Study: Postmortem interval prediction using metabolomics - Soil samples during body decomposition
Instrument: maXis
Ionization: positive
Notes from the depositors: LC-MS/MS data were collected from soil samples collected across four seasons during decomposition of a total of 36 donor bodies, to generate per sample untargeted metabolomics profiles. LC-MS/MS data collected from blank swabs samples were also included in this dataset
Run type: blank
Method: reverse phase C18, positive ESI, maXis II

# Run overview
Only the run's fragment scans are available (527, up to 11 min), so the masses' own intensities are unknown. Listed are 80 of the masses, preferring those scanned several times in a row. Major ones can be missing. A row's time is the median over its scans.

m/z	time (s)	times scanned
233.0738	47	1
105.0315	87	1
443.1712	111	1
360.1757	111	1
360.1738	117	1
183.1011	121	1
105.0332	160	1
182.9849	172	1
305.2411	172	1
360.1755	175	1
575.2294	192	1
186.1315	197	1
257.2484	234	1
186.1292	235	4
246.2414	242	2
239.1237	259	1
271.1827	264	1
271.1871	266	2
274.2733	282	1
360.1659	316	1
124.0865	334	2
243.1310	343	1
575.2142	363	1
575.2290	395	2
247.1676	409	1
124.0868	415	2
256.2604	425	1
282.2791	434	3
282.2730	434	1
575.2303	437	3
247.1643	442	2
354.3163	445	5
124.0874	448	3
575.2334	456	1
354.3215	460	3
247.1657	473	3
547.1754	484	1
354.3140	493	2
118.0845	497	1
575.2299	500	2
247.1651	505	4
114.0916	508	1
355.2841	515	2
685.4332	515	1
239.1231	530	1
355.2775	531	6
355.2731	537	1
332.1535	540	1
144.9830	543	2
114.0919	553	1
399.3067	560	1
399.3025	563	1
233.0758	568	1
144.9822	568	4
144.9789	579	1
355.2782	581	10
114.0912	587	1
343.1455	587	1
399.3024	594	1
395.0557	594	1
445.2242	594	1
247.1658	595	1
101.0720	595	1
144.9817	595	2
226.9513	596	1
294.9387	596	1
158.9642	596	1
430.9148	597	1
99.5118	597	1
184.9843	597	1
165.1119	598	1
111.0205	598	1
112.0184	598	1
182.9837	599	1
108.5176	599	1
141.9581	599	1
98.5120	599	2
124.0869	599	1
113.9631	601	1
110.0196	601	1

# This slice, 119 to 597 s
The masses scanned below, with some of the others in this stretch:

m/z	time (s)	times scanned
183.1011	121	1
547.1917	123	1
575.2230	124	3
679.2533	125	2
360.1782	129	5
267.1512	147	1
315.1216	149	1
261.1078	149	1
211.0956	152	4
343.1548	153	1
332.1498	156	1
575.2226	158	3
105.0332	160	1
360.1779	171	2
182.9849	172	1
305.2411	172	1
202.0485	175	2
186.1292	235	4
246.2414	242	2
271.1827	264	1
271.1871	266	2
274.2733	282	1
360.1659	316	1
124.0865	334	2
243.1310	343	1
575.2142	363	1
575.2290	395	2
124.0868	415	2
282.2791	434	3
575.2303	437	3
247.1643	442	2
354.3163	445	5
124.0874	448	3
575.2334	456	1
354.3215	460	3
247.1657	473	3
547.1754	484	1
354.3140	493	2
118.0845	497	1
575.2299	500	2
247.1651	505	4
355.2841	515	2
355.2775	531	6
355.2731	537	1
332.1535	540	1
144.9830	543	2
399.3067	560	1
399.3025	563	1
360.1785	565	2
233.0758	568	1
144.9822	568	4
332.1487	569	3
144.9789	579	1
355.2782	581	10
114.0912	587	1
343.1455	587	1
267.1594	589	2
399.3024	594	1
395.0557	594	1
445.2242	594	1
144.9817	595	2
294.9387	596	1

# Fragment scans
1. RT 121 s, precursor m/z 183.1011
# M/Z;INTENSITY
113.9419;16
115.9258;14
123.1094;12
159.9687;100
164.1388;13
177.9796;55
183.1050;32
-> The ion is C10H15O3+. A better scan would help confirm this. Some main peaks are unassigned, so the spectrum may be mixed.

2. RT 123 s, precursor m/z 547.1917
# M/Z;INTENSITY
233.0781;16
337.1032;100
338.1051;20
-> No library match. Ranked ion formulas (unconfirmed): C26H31N2O11+ 0.09.

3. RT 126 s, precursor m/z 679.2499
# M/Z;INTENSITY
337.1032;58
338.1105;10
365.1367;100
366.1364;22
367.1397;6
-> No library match. Ranked ion formulas (unconfirmed): C33H43O15+ 0.09.

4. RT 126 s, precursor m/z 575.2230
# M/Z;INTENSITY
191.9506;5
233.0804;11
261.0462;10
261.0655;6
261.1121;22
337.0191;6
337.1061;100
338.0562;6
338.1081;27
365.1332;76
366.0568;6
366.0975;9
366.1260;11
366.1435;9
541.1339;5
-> Ion C31H36NaO9+, likely [M+Na]+ of C31H36O9; structure open.
Fragment ions: 365.1332 C20H22NaO5+

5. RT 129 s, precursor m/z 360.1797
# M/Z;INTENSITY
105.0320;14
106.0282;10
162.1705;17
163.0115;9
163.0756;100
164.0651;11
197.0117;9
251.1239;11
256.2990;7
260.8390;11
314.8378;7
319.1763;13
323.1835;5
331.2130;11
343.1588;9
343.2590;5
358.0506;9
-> Tentatively Di(propylene glycol) dibenzoate, CC(COCC(C)OC(=O)c1ccccc1)OC(=O)c1ccccc1 or a related isomer (C20H22O5, [M+NH4]+). A better scan would help confirm this.
Candidates for C20H22O5 [M+NH4]+, with the chance of each: Di(propylene glycol) dibenzoate, CC(COCC(C)OC(=O)c1ccccc1)OC(=O)c1ccccc1: 42% | 2-(2-benzoyloxypropoxy)propyl benzoate, CC(COC(=O)c1ccccc1)OCC(C)OC(=O)c1ccccc1: 14% | 2-(1-benzoyloxypropan-2-yloxy)propyl benzoate, CC(COC(=O)c1ccccc1)OC(C)COC(=O)c1ccccc1: 9% | 3-(3-benzoyloxypropoxy)propyl benzoate, O=C(OCCCOCCCOC(=O)c1ccccc1)c1ccccc1: 7% | not listed: 28%
Fragment ions: 163.0756 C10H11O2+ loss of C10H15NO3 | 105.0320 C7H5O+

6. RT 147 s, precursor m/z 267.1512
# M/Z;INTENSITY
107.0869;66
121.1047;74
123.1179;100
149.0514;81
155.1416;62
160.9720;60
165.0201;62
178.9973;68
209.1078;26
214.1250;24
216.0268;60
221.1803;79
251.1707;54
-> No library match. No formula scored well. By mass alone: 123.1179 C9H15+, 107.0869 C8H11+.

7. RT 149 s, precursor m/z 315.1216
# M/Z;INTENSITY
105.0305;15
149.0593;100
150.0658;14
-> Likely Diethylene glycol dibenzoate, O=C(OCCOCCOC(=O)c1ccccc1)c1ccccc1 (C18H18O5, [M+H]+).
Candidates for C18H18O5 [M+H]+, with the chance of each: Diethylene glycol dibenzoate, O=C(OCCOCCOC(=O)c1ccccc1)c1ccccc1: 75% | not listed: 25%
Fragment ions: 149.0593 C9H9O2+ loss of C9H10O3

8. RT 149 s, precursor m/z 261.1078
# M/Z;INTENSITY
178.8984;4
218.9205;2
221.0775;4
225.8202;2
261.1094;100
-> Best ion formula, uncertain: C13H18NaO4+. Another ion of the same compound would help confirm this.

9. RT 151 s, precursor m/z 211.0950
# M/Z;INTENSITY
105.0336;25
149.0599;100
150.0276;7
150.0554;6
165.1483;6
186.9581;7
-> Likely 2-(2-Hydroxyethoxy)ethyl benzoate, O=C(OCCOCCO)c1ccccc1 (C11H14O4, [M+H]+).
Candidates for C11H14O4 [M+H]+, with the chance of each: 2-(2-Hydroxyethoxy)ethyl benzoate, O=C(OCCOCCO)c1ccccc1: 81% | not listed: 19%
Fragment ions: 149.0599 C9H9O2+ loss of C2H6O2 | 105.0336 C7H5O+ benzoyl

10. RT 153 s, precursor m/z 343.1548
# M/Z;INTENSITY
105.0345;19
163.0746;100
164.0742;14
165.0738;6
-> Tentatively Di(propylene glycol) dibenzoate, CC(COCC(C)OC(=O)c1ccccc1)OC(=O)c1ccccc1 (C20H22O5, [M+H]+). A better scan would help confirm this.
Candidates for C20H22O5 [M+H]+, with the chance of each: Di(propylene glycol) dibenzoate, CC(COCC(C)OC(=O)c1ccccc1)OC(=O)c1ccccc1: 57% | 2-(2-benzoyloxypropoxy)propyl benzoate, CC(COC(=O)c1ccccc1)OCC(C)OC(=O)c1ccccc1: 6% | 3-(3-benzoyloxypropoxy)propyl benzoate, O=C(OCCCOCCCOC(=O)c1ccccc1)c1ccccc1: 6% | not listed: 31%
Fragment ions: 165.0738 C6H13O5+ loss of C14H10 | 163.0746 C10H11O2+ loss of C10H12O3 | 105.0345 C7H5O+

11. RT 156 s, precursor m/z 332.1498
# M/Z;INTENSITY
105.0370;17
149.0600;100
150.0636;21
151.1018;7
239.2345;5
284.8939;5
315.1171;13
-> The ion is C18H22NO5+. A better scan would help confirm this.
Fragment ions: 149.0600 C9H9O2+ loss of C9H13NO3

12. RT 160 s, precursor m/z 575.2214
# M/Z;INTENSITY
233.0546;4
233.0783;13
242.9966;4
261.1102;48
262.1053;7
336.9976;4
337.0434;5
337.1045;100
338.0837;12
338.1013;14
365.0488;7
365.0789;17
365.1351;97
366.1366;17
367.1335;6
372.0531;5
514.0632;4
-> Ion C31H36NaO9+, likely [M+Na]+ of C31H36O9; structure open.
Fragment ions: 233.0546 C14H10NaO2+

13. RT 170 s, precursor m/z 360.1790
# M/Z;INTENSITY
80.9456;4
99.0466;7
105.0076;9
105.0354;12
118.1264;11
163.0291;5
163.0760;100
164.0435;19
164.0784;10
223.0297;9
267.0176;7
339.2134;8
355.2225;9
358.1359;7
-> Best ion formula, uncertain: C20H26NO5+. A better scan would help confirm this.
Fragment ions: 163.0760 C10H11O2+ loss of C10H15NO3

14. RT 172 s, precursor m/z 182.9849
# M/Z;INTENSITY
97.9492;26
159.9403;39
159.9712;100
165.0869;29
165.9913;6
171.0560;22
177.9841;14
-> Reads as inorganic or metal-containing ion. A better scan would help confirm this.

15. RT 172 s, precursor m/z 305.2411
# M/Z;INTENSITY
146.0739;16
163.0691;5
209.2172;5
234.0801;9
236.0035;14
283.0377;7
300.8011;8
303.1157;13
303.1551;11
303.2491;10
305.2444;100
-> Best ion formula, uncertain: C18H34NaO2+. Another ion of the same compound would help confirm this.

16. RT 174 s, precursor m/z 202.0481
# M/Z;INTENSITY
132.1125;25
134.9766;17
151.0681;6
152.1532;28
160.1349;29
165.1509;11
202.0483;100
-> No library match. No formula scored well.

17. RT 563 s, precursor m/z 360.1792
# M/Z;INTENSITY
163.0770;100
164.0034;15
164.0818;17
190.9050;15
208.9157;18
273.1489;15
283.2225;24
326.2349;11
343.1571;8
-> Tentatively Di(propylene glycol) dibenzoate, CC(COCC(C)OC(=O)c1ccccc1)OC(=O)c1ccccc1 or a related isomer (C20H22O5, [M+NH4]+). A better scan would help confirm this.
Candidates for C20H22O5 [M+NH4]+, with the chance of each: Di(propylene glycol) dibenzoate, CC(COCC(C)OC(=O)c1ccccc1)OC(=O)c1ccccc1: 26% | 2-(2-benzoyloxypropoxy)propyl benzoate, CC(COC(=O)c1ccccc1)OCC(C)OC(=O)c1ccccc1: 9% | 2-(1-benzoyloxypropan-2-yloxy)propyl benzoate, CC(COC(=O)c1ccccc1)OC(C)COC(=O)c1ccccc1: 8% | 3-(3-benzoyloxypropoxy)propyl benzoate, O=C(OCCCOCCCOC(=O)c1ccccc1)c1ccccc1: 6% | not listed: 51%
Fragment ions: 343.1571 C20H23O5+ loss of NH3 | 273.1489 C17H21O3+ loss of C3H5NO2 | 163.0770 C10H11O2+ loss of C10H15NO3

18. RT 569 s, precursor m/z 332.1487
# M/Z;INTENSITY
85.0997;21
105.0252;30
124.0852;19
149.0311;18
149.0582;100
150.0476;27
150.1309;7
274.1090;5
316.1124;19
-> Best ion formula, uncertain: C18H22NO5+. A better scan would help confirm this.
Candidates for C18H18O5 [M+NH4]+, with the chance of each: Diethylene glycol dibenzoate, O=C(OCCOCCOC(=O)c1ccccc1)c1ccccc1: 24% | not listed: 76%
Fragment ions: 274.1090 C15H16NO4+ loss of C3H6O | 149.0582 C9H9O2+ loss of C9H13NO3 | 85.0997 C6H13+

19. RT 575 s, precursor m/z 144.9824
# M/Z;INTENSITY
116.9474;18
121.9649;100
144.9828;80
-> Best ion formula, uncertain: C5H2N2NaS+. A better scan would help confirm this. Some main peaks are unassigned, so the spectrum may be mixed.

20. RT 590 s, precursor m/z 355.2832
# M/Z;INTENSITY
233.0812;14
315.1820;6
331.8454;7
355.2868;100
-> Best ion formula, uncertain: C21H39O4+.

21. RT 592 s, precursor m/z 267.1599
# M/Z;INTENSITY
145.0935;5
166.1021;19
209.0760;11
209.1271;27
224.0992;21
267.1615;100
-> Best ion formula, uncertain: C15H23O4+. A better scan would help confirm this.

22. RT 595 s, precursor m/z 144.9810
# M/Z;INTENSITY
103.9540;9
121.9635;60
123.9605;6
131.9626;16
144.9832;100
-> Reads as inorganic or metal-containing ion.

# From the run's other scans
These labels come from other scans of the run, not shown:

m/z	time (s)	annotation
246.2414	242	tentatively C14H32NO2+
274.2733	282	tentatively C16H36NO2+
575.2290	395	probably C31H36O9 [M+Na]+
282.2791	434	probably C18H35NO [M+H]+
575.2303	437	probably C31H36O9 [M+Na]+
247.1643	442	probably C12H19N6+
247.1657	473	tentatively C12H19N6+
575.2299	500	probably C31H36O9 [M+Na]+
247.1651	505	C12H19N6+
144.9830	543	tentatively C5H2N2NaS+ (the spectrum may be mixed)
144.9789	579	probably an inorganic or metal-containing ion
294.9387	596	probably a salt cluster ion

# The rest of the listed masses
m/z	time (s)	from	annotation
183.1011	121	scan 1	probably C10H15O3+ (the spectrum may be mixed)
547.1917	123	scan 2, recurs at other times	unlabelled (perhaps background, or a peak's tail)
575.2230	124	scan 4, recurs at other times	probably C31H36O9 [M+Na]+ (perhaps background, or a peak's tail)
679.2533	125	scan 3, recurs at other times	unlabelled (perhaps background, or a peak's tail)
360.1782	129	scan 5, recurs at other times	tentatively Di(propylene glycol) dibenzoate or an isomer, C20H22O5 [M+NH4]+, usually a lab contaminant (perhaps background, or a peak's tail)
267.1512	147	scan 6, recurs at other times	unlabelled (perhaps background, or a peak's tail)
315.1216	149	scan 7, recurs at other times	likely Diethylene glycol dibenzoate, C18H18O5 [M+H]+, usually a lab contaminant (perhaps background, or a peak's tail)
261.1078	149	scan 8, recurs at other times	tentatively C13H18NaO4+ (perhaps background, or a peak's tail)
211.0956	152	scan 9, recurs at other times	likely 2-(2-Hydroxyethoxy)ethyl benzoate, C11H14O4 [M+H]+, usually a lab contaminant (perhaps background, or a peak's tail)
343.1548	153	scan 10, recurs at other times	tentatively Di(propylene glycol) dibenzoate, C20H22O5 [M+H]+, usually a lab contaminant (perhaps background, or a peak's tail)
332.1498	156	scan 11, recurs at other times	probably C18H22NO5+ (perhaps background, or a peak's tail)
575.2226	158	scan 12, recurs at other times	probably C31H36O9 [M+Na]+ (perhaps background, or a peak's tail)
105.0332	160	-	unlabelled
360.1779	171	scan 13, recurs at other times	tentatively C20H26NO5+ (perhaps background, or a peak's tail)
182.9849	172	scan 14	probably an inorganic or metal-containing ion
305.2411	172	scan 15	tentatively C18H34NaO2+
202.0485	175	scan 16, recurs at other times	unlabelled (perhaps background, or a peak's tail)
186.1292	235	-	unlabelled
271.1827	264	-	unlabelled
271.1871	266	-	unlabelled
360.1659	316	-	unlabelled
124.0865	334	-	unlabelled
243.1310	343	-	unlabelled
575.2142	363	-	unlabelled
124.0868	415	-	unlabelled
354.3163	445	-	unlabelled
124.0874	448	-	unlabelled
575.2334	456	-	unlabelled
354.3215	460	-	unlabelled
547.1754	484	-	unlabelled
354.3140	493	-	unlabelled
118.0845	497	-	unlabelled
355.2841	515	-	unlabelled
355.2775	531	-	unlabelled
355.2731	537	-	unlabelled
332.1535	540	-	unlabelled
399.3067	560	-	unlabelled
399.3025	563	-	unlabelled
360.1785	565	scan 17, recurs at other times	tentatively Di(propylene glycol) dibenzoate or an isomer, C20H22O5 [M+NH4]+, usually a lab contaminant (perhaps background, or a peak's tail)
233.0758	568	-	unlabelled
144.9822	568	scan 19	tentatively C5H2N2NaS+ (the spectrum may be mixed)
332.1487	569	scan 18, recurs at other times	tentatively C18H22NO5+ (perhaps background, or a peak's tail)
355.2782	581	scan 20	tentatively C21H39O4+
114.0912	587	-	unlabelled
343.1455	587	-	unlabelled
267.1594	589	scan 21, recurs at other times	tentatively C15H23O4+ (perhaps background, or a peak's tail)
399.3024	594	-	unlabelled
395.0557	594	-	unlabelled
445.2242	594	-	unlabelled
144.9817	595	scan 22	probably an inorganic or metal-containing ion